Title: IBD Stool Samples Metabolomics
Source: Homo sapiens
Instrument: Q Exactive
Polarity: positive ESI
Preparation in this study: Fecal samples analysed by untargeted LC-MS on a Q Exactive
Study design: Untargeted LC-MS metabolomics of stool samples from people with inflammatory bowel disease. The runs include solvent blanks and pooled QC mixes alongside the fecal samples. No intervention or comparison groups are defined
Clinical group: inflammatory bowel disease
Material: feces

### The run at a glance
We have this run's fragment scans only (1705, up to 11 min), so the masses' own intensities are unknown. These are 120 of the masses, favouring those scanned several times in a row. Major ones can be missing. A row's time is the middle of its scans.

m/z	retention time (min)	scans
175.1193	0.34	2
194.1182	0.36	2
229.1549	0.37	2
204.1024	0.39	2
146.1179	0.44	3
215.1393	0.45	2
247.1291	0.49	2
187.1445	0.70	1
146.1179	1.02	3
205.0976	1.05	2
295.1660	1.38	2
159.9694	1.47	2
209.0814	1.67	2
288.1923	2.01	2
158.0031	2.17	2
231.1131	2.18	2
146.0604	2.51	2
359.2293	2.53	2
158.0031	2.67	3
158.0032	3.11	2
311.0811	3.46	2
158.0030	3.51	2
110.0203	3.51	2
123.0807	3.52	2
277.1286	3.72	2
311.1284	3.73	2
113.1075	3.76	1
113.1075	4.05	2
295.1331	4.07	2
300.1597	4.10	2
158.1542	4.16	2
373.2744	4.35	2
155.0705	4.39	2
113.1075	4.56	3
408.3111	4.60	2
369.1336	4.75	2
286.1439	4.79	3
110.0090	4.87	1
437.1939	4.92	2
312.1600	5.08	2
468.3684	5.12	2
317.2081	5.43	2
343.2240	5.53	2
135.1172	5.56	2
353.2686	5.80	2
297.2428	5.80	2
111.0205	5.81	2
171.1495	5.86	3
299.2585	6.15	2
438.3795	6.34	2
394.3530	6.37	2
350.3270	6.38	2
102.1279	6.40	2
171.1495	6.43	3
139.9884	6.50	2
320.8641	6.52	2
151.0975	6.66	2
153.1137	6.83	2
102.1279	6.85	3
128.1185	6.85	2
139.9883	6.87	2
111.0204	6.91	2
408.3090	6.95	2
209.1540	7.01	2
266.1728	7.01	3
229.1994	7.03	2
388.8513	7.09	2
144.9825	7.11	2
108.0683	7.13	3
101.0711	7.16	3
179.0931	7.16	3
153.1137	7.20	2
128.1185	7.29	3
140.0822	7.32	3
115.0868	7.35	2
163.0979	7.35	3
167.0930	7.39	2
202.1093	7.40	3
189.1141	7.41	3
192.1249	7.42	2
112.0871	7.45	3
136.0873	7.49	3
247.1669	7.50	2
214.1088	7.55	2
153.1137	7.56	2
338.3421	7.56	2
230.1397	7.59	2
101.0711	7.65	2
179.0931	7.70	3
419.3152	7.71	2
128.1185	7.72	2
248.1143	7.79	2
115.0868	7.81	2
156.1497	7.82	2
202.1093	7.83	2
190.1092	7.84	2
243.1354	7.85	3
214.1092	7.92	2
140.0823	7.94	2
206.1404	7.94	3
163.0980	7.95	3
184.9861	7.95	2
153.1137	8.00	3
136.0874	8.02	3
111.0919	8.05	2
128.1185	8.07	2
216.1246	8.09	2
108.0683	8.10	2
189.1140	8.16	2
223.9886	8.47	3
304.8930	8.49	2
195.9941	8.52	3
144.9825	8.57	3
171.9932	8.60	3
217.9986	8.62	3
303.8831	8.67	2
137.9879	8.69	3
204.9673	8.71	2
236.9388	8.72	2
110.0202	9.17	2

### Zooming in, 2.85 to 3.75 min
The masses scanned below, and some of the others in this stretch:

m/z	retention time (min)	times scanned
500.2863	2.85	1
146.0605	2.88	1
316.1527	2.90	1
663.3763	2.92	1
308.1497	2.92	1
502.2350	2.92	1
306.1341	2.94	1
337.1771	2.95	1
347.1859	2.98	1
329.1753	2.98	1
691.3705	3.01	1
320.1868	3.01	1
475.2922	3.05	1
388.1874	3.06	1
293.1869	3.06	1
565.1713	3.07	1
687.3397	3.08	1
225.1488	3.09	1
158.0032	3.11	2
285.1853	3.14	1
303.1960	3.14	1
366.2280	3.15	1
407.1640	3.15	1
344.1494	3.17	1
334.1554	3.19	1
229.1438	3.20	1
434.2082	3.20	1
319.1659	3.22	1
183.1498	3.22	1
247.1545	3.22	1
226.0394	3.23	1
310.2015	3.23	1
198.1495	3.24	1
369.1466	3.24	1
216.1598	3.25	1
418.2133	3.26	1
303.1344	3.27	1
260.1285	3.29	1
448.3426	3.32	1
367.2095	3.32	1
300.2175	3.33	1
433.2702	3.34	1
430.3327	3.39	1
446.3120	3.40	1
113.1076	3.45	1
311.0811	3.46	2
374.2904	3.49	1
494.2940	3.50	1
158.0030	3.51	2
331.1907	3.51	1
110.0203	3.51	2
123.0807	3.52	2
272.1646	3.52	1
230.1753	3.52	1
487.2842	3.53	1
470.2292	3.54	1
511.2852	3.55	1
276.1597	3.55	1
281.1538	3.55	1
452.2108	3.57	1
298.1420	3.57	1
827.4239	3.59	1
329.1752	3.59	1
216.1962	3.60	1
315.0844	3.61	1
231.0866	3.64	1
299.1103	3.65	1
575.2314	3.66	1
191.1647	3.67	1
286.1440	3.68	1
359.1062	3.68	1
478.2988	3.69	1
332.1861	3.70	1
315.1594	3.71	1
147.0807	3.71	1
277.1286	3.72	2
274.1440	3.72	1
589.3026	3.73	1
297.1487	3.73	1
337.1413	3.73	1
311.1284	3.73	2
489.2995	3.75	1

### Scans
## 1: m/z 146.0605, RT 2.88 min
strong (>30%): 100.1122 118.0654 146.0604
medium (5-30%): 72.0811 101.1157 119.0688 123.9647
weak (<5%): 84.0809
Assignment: The ion is C9H8NO+. Class: Indoles and derivatives. Possibly formed in the source.
Fragment ions:
146.0604 C9H8NO+ precursor
118.0654 C8H8N+ (loss of CO)

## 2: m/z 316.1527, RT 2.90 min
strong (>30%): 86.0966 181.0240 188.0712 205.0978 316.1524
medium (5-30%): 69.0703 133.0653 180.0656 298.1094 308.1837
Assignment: The ion is C16H23NNaO4+. Class: Phenols. This ion alone may not settle the call.
Fragment ions:
316.1524 C16H23NNaO4+ precursor
188.0712 C11H10NO2+
180.0656 C9H10NO3+ (loss of C7H13NaO)
133.0653 C9H9O+ (loss of C7H14NNaO3)
86.0966 C5H12N+
69.0703 C5H9+

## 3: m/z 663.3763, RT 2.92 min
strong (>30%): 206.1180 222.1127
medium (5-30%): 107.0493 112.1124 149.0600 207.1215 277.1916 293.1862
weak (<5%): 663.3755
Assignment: The ion is C37H51N4O7+. Class: Phenols.
Fragment ions:
663.3755 C37H51N4O7+ precursor
293.1862 C16H25N2O3+
277.1916 C16H25N2O2+
222.1127 C12H16NO3+
206.1180 C12H16NO2+
149.0600 C9H9O2+
112.1124 C7H14N+
107.0493 C7H7O+

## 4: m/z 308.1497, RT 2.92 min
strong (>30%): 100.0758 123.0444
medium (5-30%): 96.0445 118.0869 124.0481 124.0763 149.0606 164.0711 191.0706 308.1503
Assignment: The ion is C16H22NO5+.
Fragment ions:
308.1503 C16H22NO5+ precursor
191.0706 C11H11O3+ (loss of C5H11NO2)
164.0711 C9H10NO2+ (loss of C7H12O3)
149.0606 C9H9O2+ (loss of C7H13NO3)
124.0763 C7H10NO+ (loss of C9H12O4)
123.0444 C7H7O2+ (loss of C9H15NO3)
118.0869 C5H12NO2+ (loss of C11H10O3)
100.0758 C5H10NO+
96.0445 C5H6NO+

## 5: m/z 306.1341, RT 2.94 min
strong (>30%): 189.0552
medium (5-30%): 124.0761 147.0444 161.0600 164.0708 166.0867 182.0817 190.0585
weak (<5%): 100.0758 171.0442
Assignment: Ion C16H20NO5+, likely [M+H]+ of C16H19NO5; structure open.
Fragment ions:
189.0552 C11H9O3+ (loss of C5H11NO2)
182.0817 C9H12NO3+ (loss of C7H8O2)
171.0442 C11H7O2+ (loss of C5H13NO3)
166.0867 C9H12NO2+ (loss of C7H8O3)
164.0708 C9H10NO2+ (loss of C7H10O3)
161.0600 C10H9O2+ (loss of C6H11NO3)
147.0444 C9H7O2+ (loss of C7H13NO3)
124.0761 C7H10NO+ (loss of C9H10O4)
100.0758 C5H10NO+
Candidates for C16H19NO5 [M+H]+, with the chance of each:
CC(C)C(NC(=O)C=CC=Cc1ccc(O)c(O)c1)C(=O)O (in silico): 0.15
CC(C)C(NC(=O)C=CC=Cc1cc(O)cc(O)c1)C(=O)O (in silico): 0.06
something else: 0.79

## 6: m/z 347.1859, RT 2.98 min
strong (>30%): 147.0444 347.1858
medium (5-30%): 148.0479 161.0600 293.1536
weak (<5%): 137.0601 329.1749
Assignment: The ion is C20H27O5+.
Fragment ions:
347.1858 C20H27O5+ precursor
329.1749 C20H25O4+ (loss of H2O)
293.1536 C20H21O2+ (loss of 3 H2O)
161.0600 C10H9O2+ (loss of C10H18O3)
147.0444 C9H7O2+
137.0601 C8H9O2+

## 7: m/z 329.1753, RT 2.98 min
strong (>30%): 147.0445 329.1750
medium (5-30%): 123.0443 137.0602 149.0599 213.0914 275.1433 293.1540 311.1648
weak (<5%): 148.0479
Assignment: The ion is C20H25O4+.
Fragment ions:
329.1750 C20H25O4+ precursor
311.1648 C20H23O3+ (loss of H2O)
293.1540 C20H21O2+ (loss of 2 H2O)
275.1433 C20H19O+ (loss of 3 H2O)
213.0914 C14H13O2+ (loss of C6H12O2)
149.0599 C9H9O2+ (loss of C11H16O2)
147.0445 C9H7O2+ (loss of C11H18O2)
137.0602 C8H9O2+ (loss of C12H16O2)
123.0443 C7H7O2+

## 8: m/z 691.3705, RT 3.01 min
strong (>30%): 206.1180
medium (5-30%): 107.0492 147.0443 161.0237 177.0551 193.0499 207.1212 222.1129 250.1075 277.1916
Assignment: Fragments with one fitting formula: 107.0492 C7H7O+. No formula scored well. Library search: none.

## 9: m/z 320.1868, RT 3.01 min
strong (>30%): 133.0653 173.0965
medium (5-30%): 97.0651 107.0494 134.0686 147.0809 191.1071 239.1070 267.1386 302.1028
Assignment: Ion C18H26NO4+, likely [M+NH4]+ of C18H22O4; structure open.
Fragment ions:
267.1386 C18H19O2+ (loss of 2 H2O + NH3)
239.1070 C16H15O2+
191.1071 C12H15O2+ (loss of C6H11NO2)
173.0965 C12H13O+ (loss of C6H13NO3)
147.0809 C10H11O+ (loss of C8H15NO3)
133.0653 C9H9O+ (loss of C9H17NO3)
107.0494 C7H7O+
97.0651 C6H9O+

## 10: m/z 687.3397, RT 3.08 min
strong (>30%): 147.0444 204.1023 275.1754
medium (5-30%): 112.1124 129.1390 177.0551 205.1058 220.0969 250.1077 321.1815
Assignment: Ion C38H47N4O8+, likely [M+H]+ of C38H46N4O8; structure open.
Fragment ions:
321.1815 C17H25N2O4+
275.1754 C16H23N2O2+
250.1077 C13H16NO4+
220.0969 C12H14NO3+
204.1023 C12H14NO2+
177.0551 C10H9O3+
147.0444 C9H7O2+
129.1390 C7H17N2+
112.1124 C7H14N+

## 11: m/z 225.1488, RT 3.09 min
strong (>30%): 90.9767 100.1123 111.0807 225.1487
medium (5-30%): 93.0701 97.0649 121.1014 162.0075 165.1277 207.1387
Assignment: Ion C13H21O3+, likely [M+H]+ of C13H20O3; structure open.

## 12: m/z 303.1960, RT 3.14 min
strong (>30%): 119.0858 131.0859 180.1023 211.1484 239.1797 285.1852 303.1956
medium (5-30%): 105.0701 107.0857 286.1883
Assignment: The ion is C19H27O3+.
Fragment ions:
303.1956 C19H27O3+ precursor
285.1852 C19H25O2+ (loss of H2O)
239.1797 C18H23+ (loss of CH2O2 + H2O)
211.1484 C16H19+ (loss of C3H8O3)
131.0859 C10H11+ (loss of C9H16O3)
119.0858 C9H11+ (loss of C10H16O3)
107.0857 C8H11+ (loss of C11H16O3)
105.0701 C8H9+ (loss of C11H18O3)

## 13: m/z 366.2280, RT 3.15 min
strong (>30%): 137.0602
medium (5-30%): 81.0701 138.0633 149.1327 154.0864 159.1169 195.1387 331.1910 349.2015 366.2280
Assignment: The ion is C20H32NO5+.
Fragment ions:
366.2280 C20H32NO5+ precursor
349.2015 C20H29O5+ (loss of NH3)
331.1910 C20H27O4+ (loss of H2O + NH3)
195.1387 C12H19O2+ (loss of C8H13NO3)
159.1169 C12H15+
154.0864 C8H12NO2+
149.1327 C11H17+
137.0602 C8H9O2+
81.0701 C6H9+

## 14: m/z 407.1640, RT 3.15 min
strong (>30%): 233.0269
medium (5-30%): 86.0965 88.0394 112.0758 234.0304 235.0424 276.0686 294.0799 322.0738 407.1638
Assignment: Ion C20H27N2O5S+, likely [M+H]+ of C20H26N2O5S; structure open. Class: Carboxylic acids and derivatives.
Fragment ions:
407.1638 C20H27N2O5S+ precursor
294.0799 C14H16NO4S+ (loss of C6H11NO)
276.0686 C14H14NO3S+ (loss of C6H13NO2)
235.0424 C12H11O3S+ (loss of C8H16N2O2)
233.0269 C12H9O3S+ (loss of C8H18N2O2)
112.0758 C6H10NO+
88.0394 C3H6NO2+
86.0965 C5H12N+

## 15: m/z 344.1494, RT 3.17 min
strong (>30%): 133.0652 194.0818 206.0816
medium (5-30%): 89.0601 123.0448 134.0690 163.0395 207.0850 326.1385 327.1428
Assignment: Ion C19H22NO5+, likely [M+H]+ of C19H21NO5; structure open.
Fragment ions:
326.1385 C19H20NO4+ (loss of H2O)
206.0816 C11H12NO3+ (loss of C8H10O2)
194.0818 C10H12NO3+ (loss of C9H10O2)
163.0395 C9H7O3+ (loss of C10H15NO2)
133.0652 C9H9O+
123.0448 C7H7O2+

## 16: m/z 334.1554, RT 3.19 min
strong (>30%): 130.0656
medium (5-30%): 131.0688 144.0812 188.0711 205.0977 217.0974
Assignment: C20H19N3O2, [M+H]+, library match (level 2). SMILES O=C(O)C(Cc1c[nH]c2ccccc12)NCc1c[nH]c2ccccc12.
Fragment ions:
217.0974 C12H13N2O2+ (loss of C8H7N)
205.0977 C11H13N2O2+ (loss of C9H7N)
188.0711 C11H10NO2+ from *C(Cc1c[nH]c2ccccc12)C(=O)O
144.0812 C10H10N+ (loss of C10H10N2O2)
130.0656 C9H8N+ indolylmethyl (quinolinium)

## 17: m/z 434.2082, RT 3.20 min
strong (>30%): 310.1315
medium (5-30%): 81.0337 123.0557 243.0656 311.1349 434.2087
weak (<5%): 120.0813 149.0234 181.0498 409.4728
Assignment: Best ion formula, uncertain: C25H28N3O4+. This ion alone may not settle the call.
Fragment ions:
434.2087 C25H28N3O4+ precursor
310.1315 C18H18N2O3+•
243.0656 C14H11O4+ (loss of C11H17N3)
181.0498 C9H9O4+
149.0234 C8H5O3+
123.0557 C6H7N2O+
120.0813 C8H10N+
81.0337 C5H5O+

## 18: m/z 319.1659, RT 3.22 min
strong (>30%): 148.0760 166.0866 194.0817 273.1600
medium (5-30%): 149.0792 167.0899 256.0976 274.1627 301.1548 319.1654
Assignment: Ion C17H23N2O4+, likely [M+H]+ of C17H22N2O4; structure open.
Fragment ions:
319.1654 C17H23N2O4+ precursor
301.1548 C17H21N2O3+ (loss of H2O)
273.1600 C16H21N2O2+ (loss of CH2O2)
256.0976 C15H14NO3+
194.0817 C10H12NO3+ (loss of C7H11NO)
166.0866 C9H12NO2+ (loss of C8H11NO2)
148.0760 C9H10NO+ (loss of C8H13NO3)

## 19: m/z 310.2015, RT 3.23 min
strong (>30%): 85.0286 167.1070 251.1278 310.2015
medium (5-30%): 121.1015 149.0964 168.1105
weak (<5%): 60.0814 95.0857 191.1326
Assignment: Lipid: CAR 10:3 (C17H27NO4, [M+H]+).
Fragment ions:
310.2015 C17H28NO4+ precursor
251.1278 C14H19O4+ (loss of C3H9N)
167.1070 C10H15O2+ (loss of C7H13NO2)
149.0964 C10H13O+ (loss of C7H15NO3)
121.1015 C9H13+ (loss of C8H15NO4)
95.0857 C7H11+
85.0286 C4H5O2+
60.0814 C3H10N+

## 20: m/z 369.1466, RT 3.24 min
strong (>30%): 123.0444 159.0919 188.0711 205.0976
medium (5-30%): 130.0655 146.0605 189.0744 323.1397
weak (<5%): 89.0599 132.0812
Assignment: Ion C20H21N2O5+, likely [M+H]+ of C20H20N2O5; structure open. Class: Carboxylic acids and derivatives.
Fragment ions:
323.1397 C19H19N2O3+ (loss of CH2O2)
205.0976 C11H13N2O2+ (loss of C9H8O3)
188.0711 C11H10NO2+ (loss of C9H11NO3)
159.0919 C10H11N2+
146.0605 C9H8NO+
132.0812 C9H10N+
130.0655 C9H8N+
123.0444 C7H7O2+
Candidates for C20H20N2O5 [M+H]+, with the chance of each:
O=C(CCc1ccc(O)c(O)c1)NC(Cc1c[nH]c2ccccc12)C(=O)O (in silico): 0.20
something else: 0.80

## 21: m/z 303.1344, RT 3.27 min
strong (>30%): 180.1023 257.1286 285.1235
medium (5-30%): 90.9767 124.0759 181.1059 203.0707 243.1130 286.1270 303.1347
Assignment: Ion C16H19N2O4+, likely [M+H]+ of C16H18N2O4; structure open.
Fragment ions:
303.1347 C16H19N2O4+ precursor
285.1235 C16H17N2O3+ (loss of H2O)
257.1286 C15H17N2O2+ (loss of CH2O2)
243.1130 C14H15N2O2+ (loss of C2H4O2)
203.0707 C12H11O3+ (loss of C4H8N2O)
180.1023 C10H14NO2+ (loss of C6H5NO2)
124.0759 C7H10NO+ (loss of C9H9NO3)
Candidates for C16H18N2O4 [M+H]+, with the chance of each:
C=CC1=C(C)C(=CC2=C(C)C(CCC(=O)O)C(=O)N2)NC1=O: 0.17
something else: 0.83

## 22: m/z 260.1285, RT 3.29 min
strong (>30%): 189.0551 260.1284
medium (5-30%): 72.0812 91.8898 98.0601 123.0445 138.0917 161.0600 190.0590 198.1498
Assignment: Ion C15H18NO3+, likely [M+H]+ of C15H17NO3; structure open.
Fragment ions:
260.1284 C15H18NO3+ precursor
189.0551 C11H9O3+ (loss of C4H9N)
161.0600 C10H9O2+ (loss of C5H9NO)
138.0917 C8H12NO+ (loss of C7H6O2)
123.0445 C7H7O2+ (loss of C8H11NO)
98.0601 C5H8NO+ (loss of C10H10O2)
72.0812 C4H10N+ (loss of C11H8O3)
Candidates for C15H17NO3 [M+H]+, with the chance of each:
O=C(C=CC=Cc1ccc(O)c(O)c1)N1CCCC1 (in silico): 0.17
something else: 0.83

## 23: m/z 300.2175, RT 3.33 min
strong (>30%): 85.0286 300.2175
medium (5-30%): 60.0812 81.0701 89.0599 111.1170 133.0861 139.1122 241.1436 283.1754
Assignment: [M+H]+ of CAR 9:1, C16H29NO4 (rule-based lipid annotation).
Fragment ions:
300.2175 C16H30NO4+ precursor
241.1436 C13H21O4+ (loss of C3H9N)
139.1122 C9H15O+ (loss of C7H15NO3)
111.1170 C8H15+ (loss of C8H15NO4)
85.0286 C4H5O2+
81.0701 C6H9+
60.0812 C3H10N+

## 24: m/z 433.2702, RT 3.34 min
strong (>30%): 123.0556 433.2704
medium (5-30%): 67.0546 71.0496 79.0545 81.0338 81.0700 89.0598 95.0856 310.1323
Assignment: Best ion formula, uncertain: C24H37N2O5+. This ion alone may not settle the call.
Fragment ions:
433.2704 C24H37N2O5+ precursor
123.0556 C6H7N2O+
95.0856 C7H11+
81.0700 C6H9+
81.0338 C5H5O+
79.0545 C6H7+
71.0496 C4H7O+
67.0546 C5H7+

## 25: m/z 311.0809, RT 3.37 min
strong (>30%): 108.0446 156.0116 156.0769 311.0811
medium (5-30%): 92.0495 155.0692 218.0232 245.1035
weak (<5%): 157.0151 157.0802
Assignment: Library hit: Sulfadimethoxine; C12H14N4O4S; [M+H]+; COc1cc(NS(=O)(=O)c2ccc(N)cc2)nc(OC)n1. The isomer Sulfadoxine (COc1ncnc(NS(=O)(=O)c2ccc(N)cc2)c1OC) fits about as well. Class: Benzenoids > Benzene and substituted derivatives.
Fragment ions:
311.0811 C12H15N4O4S+ precursor
245.1035 C12H13N4O2+ (loss of H2O2S)
218.0232 C6H8N3O4S+ (loss of C6H7N)
156.0769 C6H10N3O2+ (loss of C6H5NO2S)
156.0116 C6H6NO2S+ (loss of C6H9N3O2)
108.0446 C6H6NO+
92.0495 C6H6N+

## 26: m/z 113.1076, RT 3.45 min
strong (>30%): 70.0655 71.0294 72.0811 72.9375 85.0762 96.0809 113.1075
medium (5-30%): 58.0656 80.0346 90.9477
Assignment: The ion is C6H13N2+.
Fragment ions:
113.1075 C6H13N2+ precursor
96.0809 C6H10N+ (loss of NH3)
85.0762 C4H9N2+ (loss of C2H4)
72.0811 C4H10N+ (loss of C2H3N)
70.0655 C4H8N+ (loss of C2H5N)
58.0656 C3H8N+ (loss of C3H5N)

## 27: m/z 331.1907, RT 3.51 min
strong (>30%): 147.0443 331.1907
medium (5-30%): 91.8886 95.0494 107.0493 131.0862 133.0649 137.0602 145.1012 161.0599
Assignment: The ion is C20H27O4+.
Fragment ions:
331.1907 C20H27O4+ precursor
161.0599 C10H9O2+ (loss of C10H18O2)
147.0443 C9H7O2+ (loss of C11H20O2)
145.1012 C11H13+ (loss of C9H14O4)
137.0602 C8H9O2+ (loss of C12H18O2)
133.0649 C9H9O+ (loss of C11H18O3)
131.0862 C10H11+
107.0493 C7H7O+
95.0494 C6H7O+

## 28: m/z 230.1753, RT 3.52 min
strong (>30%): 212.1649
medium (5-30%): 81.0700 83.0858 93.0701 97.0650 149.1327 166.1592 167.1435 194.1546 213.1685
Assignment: Ion C12H24NO3+, likely [M+H]+ of C12H23NO3; structure open. Class: Fatty Acyls.
Fragment ions:
212.1649 C12H22NO2+ (loss of H2O)
194.1546 C12H20NO+ (loss of 2 H2O)
167.1435 C11H19O+ (loss of CH5NO2)
166.1592 C11H20N+ (loss of CH2O2 + H2O)
149.1327 C11H17+
97.0650 C6H9O+ (loss of C6H15NO2)
93.0701 C7H9+
83.0858 C6H11+ (loss of C6H13NO3)
81.0700 C6H9+ (loss of C6H15NO3)
Candidates for C12H23NO3 [M+H]+, with the chance of each:
12-amino-12-oxododecanoic acid, NC(=O)CCCCCCCCCCC(=O)O (in silico): 0.21
something else: 0.79

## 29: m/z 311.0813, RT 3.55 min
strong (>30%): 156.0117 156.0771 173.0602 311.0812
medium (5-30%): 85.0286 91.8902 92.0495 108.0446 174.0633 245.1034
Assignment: Level 3: C12H14N4O4S | [M+H]+ | Sulfadimethoxine or isomer | COc1cc(NS(=O)(=O)c2ccc(N)cc2)nc(OC)n1 Could also be Sulfadoxine (COc1ncnc(NS(=O)(=O)c2ccc(N)cc2)c1OC). Class: Benzenoids > Benzene and substituted derivatives.
Fragment ions:
311.0812 C12H15N4O4S+ precursor
245.1034 C12H13N4O2+ (loss of H2O2S)
156.0771 C6H10N3O2+ (loss of C6H5NO2S)
156.0117 C6H6NO2S+ (loss of C6H9N3O2)
108.0446 C6H6NO+
92.0495 C6H6N+

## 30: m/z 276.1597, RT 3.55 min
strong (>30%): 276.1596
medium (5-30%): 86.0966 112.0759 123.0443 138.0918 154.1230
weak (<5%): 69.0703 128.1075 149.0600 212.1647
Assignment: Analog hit: Piperanine | O=C(C=CCCc1ccc2c(c1)OCO2)N1CCCCC1 | [M+H]+ | delta -12.0000 | -C. 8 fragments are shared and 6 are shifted. So [M+H]+ of C16H21NO3. Treat the relationship as a lead only.
Fragment ions:
276.1596 C16H22NO3+ precursor
154.1230 C9H16NO+ (loss of C7H6O2)
149.0600 C9H9O2+ (loss of C7H13NO)
138.0918 C8H12NO+ (loss of C8H10O2)
128.1075 C7H14NO+ (loss of C9H8O2)
123.0443 C7H7O2+ (loss of C9H15NO)
112.0759 C6H10NO+ (loss of C10H12O2)
86.0966 C5H12N+ (loss of C11H10O3)
69.0703 C5H9+

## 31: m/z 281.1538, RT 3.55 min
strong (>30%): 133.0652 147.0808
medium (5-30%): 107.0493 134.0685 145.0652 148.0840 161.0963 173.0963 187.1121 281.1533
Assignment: The ion is C19H21O2+.
Fragment ions:
281.1533 C19H21O2+ precursor
187.1121 C13H15O+ (loss of C6H6O)
173.0963 C12H13O+ (loss of C7H8O)
161.0963 C11H13O+ (loss of C8H8O)
147.0808 C10H11O+ (loss of C9H10O)
145.0652 C10H9O+ (loss of C9H12O)
133.0652 C9H9O+ (loss of C10H12O)
107.0493 C7H7O+ (loss of C12H14O)

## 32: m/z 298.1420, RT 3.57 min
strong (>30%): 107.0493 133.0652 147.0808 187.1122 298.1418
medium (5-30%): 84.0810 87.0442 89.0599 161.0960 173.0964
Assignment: Elutes with scan 30, and together they fit one molecule, C16H21NO3, as [M+H]+ there and [M+Na]+ here. That would make the ion C16H21NNaO3+.
Fragment ions:
298.1418 C16H21NNaO3+ precursor
187.1122 C13H15O+ (loss of C3H6NNaO2)
173.0964 C12H13O+ (loss of C4H8NNaO2)
161.0960 C11H13O+ (loss of C5H8NNaO2)
147.0808 C10H11O+ (loss of C6H10NNaO2)
133.0652 C9H9O+ (loss of C7H12NNaO2)
107.0493 C7H7O+ (loss of C9H14NNaO2)
87.0442 C4H7O2+
84.0810 C5H10N+

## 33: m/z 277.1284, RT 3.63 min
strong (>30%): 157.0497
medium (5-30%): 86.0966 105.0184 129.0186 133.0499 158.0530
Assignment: C12H20O7, seen as [M+H]+. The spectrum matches Triethyl citrate, CCOC(=O)CC(O)(CC(=O)OCC)C(=O)OCC (MSI level 2). Class: Organic acids and derivatives / Carboxylic acids and derivatives.
Fragment ions:
157.0497 C7H9O4+ (loss of C5H12O3)
133.0499 C5H9O4+ (loss of C7H12O3)
129.0186 C5H5O4+ (loss of C7H16O3)
105.0184 C3H5O4+ (loss of C9H16O3)

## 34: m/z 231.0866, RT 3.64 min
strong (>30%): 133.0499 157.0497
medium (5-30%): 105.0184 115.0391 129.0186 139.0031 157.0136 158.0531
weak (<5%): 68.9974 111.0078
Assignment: Ion C10H15O6+, likely [M+H]+ of C10H14O6; structure open.
Fragment ions:
157.0497 C7H9O4+ (loss of C3H6O2)
157.0136 C6H5O5+ (loss of C4H10O)
133.0499 C5H9O4+ (loss of C5H6O2)
129.0186 C5H5O4+ (loss of C5H10O2)
115.0391 C5H7O3+ (loss of C5H8O3)
111.0078 C5H3O3+ (loss of C5H12O3)
105.0184 C3H5O4+ (loss of C7H10O2)
68.9974 C3HO2+ (loss of C7H14O4)
Candidates, with the chance of each:
5-ethoxy-3-ethoxycarbonyl-3-hydroxy-5-oxopentanoic acid, CCOC(=O)CC(O)(CC(=O)O)C(=O)OCC as [M+H-H2O]+: 0.07
CCOC(=O)CC(=O)CC(=O)C(=O)OCC as [M+H]+ (in silico): 0.06
CCOC(=O)CC(O)(CC(=O)OCC)C(=O)O as [M+H-H2O]+: 0.05
something else: 0.82

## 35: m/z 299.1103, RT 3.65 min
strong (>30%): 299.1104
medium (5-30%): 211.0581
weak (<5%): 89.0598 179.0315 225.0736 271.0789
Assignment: Appears at about the same time as scan 33, and together they fit one molecule, C12H20O7, as [M+H]+ there and [M+Na]+ here. Best structure, with high confidence: Triethyl citrate, CCOC(=O)CC(O)(CC(=O)OCC)C(=O)OCC (C12H20O7, [M+Na]+). Class: Carboxylic acids and derivatives.
Fragment ions:
299.1104 C12H20NaO7+ precursor
271.0789 C10H16NaO7+ (loss of C2H4)
225.0736 C9H14NaO5+ (loss of C3H6O2)
211.0581 C8H12NaO5+ (loss of C4H8O2)
179.0315 C7H8NaO4+ (loss of C5H12O3)
89.0598 C4H9O2+ from *CC(=O)OCC
Candidates for C12H20O7 [M+Na]+, with the chance of each:
Triethyl citrate, CCOC(=O)CC(O)(CC(=O)OCC)C(=O)OCC: 0.93
something else: 0.07

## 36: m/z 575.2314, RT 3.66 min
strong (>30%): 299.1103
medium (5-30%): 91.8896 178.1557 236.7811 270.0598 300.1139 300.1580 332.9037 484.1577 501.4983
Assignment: Appears at about the same time as scan 33, and the two masses fit one molecule, C12H20O7, as [M+H]+ there and [2M+Na]+ here. [2M+Na]+ of C12H20O7, probably Triethyl citrate, CCOC(=O)CC(O)(CC(=O)OCC)C(=O)OCC. Class: Carboxylic acids and derivatives. This ion alone may not settle the call.
Fragment ions:
299.1103 C12H20NaO7+

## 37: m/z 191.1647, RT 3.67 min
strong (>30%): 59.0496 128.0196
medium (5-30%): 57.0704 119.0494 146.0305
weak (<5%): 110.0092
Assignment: Ion C10H23O3+, likely [M+H]+ of C10H22O3; structure open. Class: Organooxygen compounds.
Fragment ions:
59.0496 C3H7O+ (loss of C7H16O2)
57.0704 C4H9+ (loss of C6H14O3)
Candidates for C10H22O3 [M+H]+, with the chance of each:
1-(1-butoxypropan-2-yloxy)propan-2-ol, CCCCOCC(C)OCC(C)O: 0.27
2-(2-butoxypropoxy)propan-1-ol, CCCCOC(C)COC(C)CO: 0.05
3-(3-butoxypropoxy)propan-1-ol, CCCCOCCCOCCCO (in silico): 0.03
1-(2-butoxypropoxy)propan-2-ol, CCCCOC(C)COCC(C)O: 0.03
something else: 0.62

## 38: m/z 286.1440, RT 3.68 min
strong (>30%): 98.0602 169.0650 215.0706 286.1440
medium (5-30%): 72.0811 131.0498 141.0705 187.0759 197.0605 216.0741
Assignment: Ion C17H20NO3+, likely [M+H]+ of C17H19NO3; structure open.
Fragment ions:
286.1440 C17H20NO3+ precursor
215.0706 C13H11O3+ (loss of C4H9N)
197.0605 C13H9O2+ (loss of C4H11NO)
187.0759 C12H11O2+ (loss of C5H9NO)
169.0650 C12H9O+ (loss of C5H11NO2)
141.0705 C11H9+ (loss of C6H11NO3)
131.0498 C9H7O+ (loss of C8H13NO2)
98.0602 C5H8NO+ (loss of C12H12O2)
72.0811 C4H10N+
Candidates for C17H19NO3 [M+H]+, with the chance of each:
O=C(C=CC=CC=Cc1ccc(O)c(O)c1)N1CCCC1 (in silico): 0.17
something else: 0.83

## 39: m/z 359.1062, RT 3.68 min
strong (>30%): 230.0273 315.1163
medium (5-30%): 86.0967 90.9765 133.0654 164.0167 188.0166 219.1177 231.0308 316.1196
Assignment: Precursor loses CO2 to 315.1163. Formula candidates: C18H19N2O4S+, score 0.76. The first would be C18H18N2O4S as [M+H]+. If C18H19N2O4S+: assigned product ions: 315.1163 C17H19N2O2S+, 230.0273 C12H8NO2S+, 219.1177 C17H15+, 188.0166 C10H6NOS+, 164.0167 C8H6NOS+, 133.0654 C9H9O+, 86.0967 C5H12N+. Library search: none.

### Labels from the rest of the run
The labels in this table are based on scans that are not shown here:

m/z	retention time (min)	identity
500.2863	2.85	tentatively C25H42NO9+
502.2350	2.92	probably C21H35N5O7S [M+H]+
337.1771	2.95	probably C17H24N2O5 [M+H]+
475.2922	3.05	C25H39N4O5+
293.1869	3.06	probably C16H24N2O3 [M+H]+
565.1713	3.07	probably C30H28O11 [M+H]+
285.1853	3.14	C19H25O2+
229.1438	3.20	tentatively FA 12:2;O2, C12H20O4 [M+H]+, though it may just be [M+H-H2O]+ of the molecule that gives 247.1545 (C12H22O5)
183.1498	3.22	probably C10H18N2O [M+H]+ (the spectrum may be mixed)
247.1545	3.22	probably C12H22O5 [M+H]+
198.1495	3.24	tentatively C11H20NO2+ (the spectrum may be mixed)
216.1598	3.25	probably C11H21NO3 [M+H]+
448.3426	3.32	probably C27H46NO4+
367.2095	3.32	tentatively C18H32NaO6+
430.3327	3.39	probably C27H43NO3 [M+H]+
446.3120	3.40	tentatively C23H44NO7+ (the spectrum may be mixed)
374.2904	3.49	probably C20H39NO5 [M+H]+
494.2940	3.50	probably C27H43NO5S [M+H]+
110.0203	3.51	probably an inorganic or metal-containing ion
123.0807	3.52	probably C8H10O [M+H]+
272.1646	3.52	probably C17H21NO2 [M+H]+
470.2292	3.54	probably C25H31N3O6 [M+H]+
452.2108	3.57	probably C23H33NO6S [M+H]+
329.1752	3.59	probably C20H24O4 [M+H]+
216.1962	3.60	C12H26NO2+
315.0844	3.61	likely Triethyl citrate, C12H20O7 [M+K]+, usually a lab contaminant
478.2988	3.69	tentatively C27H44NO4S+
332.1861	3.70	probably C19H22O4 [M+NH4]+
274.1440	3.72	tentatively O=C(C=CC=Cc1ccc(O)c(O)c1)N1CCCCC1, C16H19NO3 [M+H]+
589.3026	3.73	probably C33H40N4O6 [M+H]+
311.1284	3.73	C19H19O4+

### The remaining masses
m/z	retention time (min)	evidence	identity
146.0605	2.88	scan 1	C9H8NO+
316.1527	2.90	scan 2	probably C16H23NNaO4+
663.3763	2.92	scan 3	C37H51N4O7+
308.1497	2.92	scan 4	C16H22NO5+
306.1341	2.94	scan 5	probably C16H19NO5 [M+H]+
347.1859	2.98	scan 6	C20H27O5+
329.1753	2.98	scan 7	C20H25O4+
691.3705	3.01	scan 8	unknown
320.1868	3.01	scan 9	probably C18H22O4 [M+NH4]+
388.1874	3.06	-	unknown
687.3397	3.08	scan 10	probably C38H46N4O8 [M+H]+
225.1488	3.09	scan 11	probably C13H20O3 [M+H]+
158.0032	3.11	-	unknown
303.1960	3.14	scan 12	C19H27O3+
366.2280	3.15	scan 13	C20H32NO5+
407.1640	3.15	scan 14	probably C20H26N2O5S [M+H]+
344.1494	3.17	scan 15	probably C19H21NO5 [M+H]+
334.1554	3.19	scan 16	putatively O=C(O)C(Cc1c[nH]c2ccccc12)NCc1c[nH]c2ccccc12, C20H19N3O2 [M+H]+
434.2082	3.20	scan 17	tentatively C25H28N3O4+
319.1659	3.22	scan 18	probably C17H22N2O4 [M+H]+
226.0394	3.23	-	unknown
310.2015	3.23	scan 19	CAR 10:3, C17H27NO4 [M+H]+
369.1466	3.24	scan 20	probably C20H20N2O5 [M+H]+
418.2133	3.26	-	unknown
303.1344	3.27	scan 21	probably C16H18N2O4 [M+H]+
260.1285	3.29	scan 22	probably C15H17NO3 [M+H]+
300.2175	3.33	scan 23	CAR 9:1, C16H29NO4 [M+H]+
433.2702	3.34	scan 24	tentatively C24H37N2O5+
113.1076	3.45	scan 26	C6H13N2+
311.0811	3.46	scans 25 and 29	putatively Sulfadimethoxine or an isomer, C12H14N4O4S [M+H]+, often an added standard
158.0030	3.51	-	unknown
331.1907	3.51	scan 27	C20H27O4+
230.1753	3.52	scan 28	probably C12H23NO3 [M+H]+
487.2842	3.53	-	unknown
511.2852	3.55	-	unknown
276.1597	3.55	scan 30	probably C16H21NO3 [M+H]+
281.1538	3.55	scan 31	C19H21O2+
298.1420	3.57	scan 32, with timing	probably [M+Na]+ of the molecule that gives 276.1597 (C16H21NO3)
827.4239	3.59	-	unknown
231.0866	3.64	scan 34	probably C10H14O6 [M+H]+
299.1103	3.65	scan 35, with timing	probably [M+Na]+ of the molecule that gives 277.1286 (putatively Triethyl citrate), usually a lab contaminant
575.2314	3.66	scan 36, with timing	probably [2M+Na]+ of the molecule that gives 277.1286 (putatively Triethyl citrate), usually a lab contaminant
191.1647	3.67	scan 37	probably C10H22O3 [M+H]+
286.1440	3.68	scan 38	probably C17H19NO3 [M+H]+
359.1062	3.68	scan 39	unknown
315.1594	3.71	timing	probably [M+H]+ of the molecule that gives 332.1861 (C19H22O4)
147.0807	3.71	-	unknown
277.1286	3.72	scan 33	putatively Triethyl citrate, C12H20O7 [M+H]+, usually a lab contaminant
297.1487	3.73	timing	probably [M+H-H2O]+ of the molecule that gives 332.1861 (C19H22O4)
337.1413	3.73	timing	probably [M+Na]+ of the molecule that gives 332.1861 (C19H22O4)
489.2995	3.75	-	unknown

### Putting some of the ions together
- At 3.55 min, 2 masses probably come from one molecule, C16H21NO3: 276.1597 [M+H]+ and 298.1420 [M+Na]+.
- At 3.70 min, 4 masses probably come from one molecule, C19H22O4: 332.1861 [M+NH4]+, 315.1594 [M+H]+, 337.1413 [M+Na]+ and 297.1487 [M+H-H2O]+.
- At 3.72 min, 3 masses probably come from one molecule, putatively Triethyl citrate (C12H20O7), usually a lab contaminant: 277.1286 [M+H]+, 299.1103 [M+Na]+ and 575.2314 [2M+Na]+.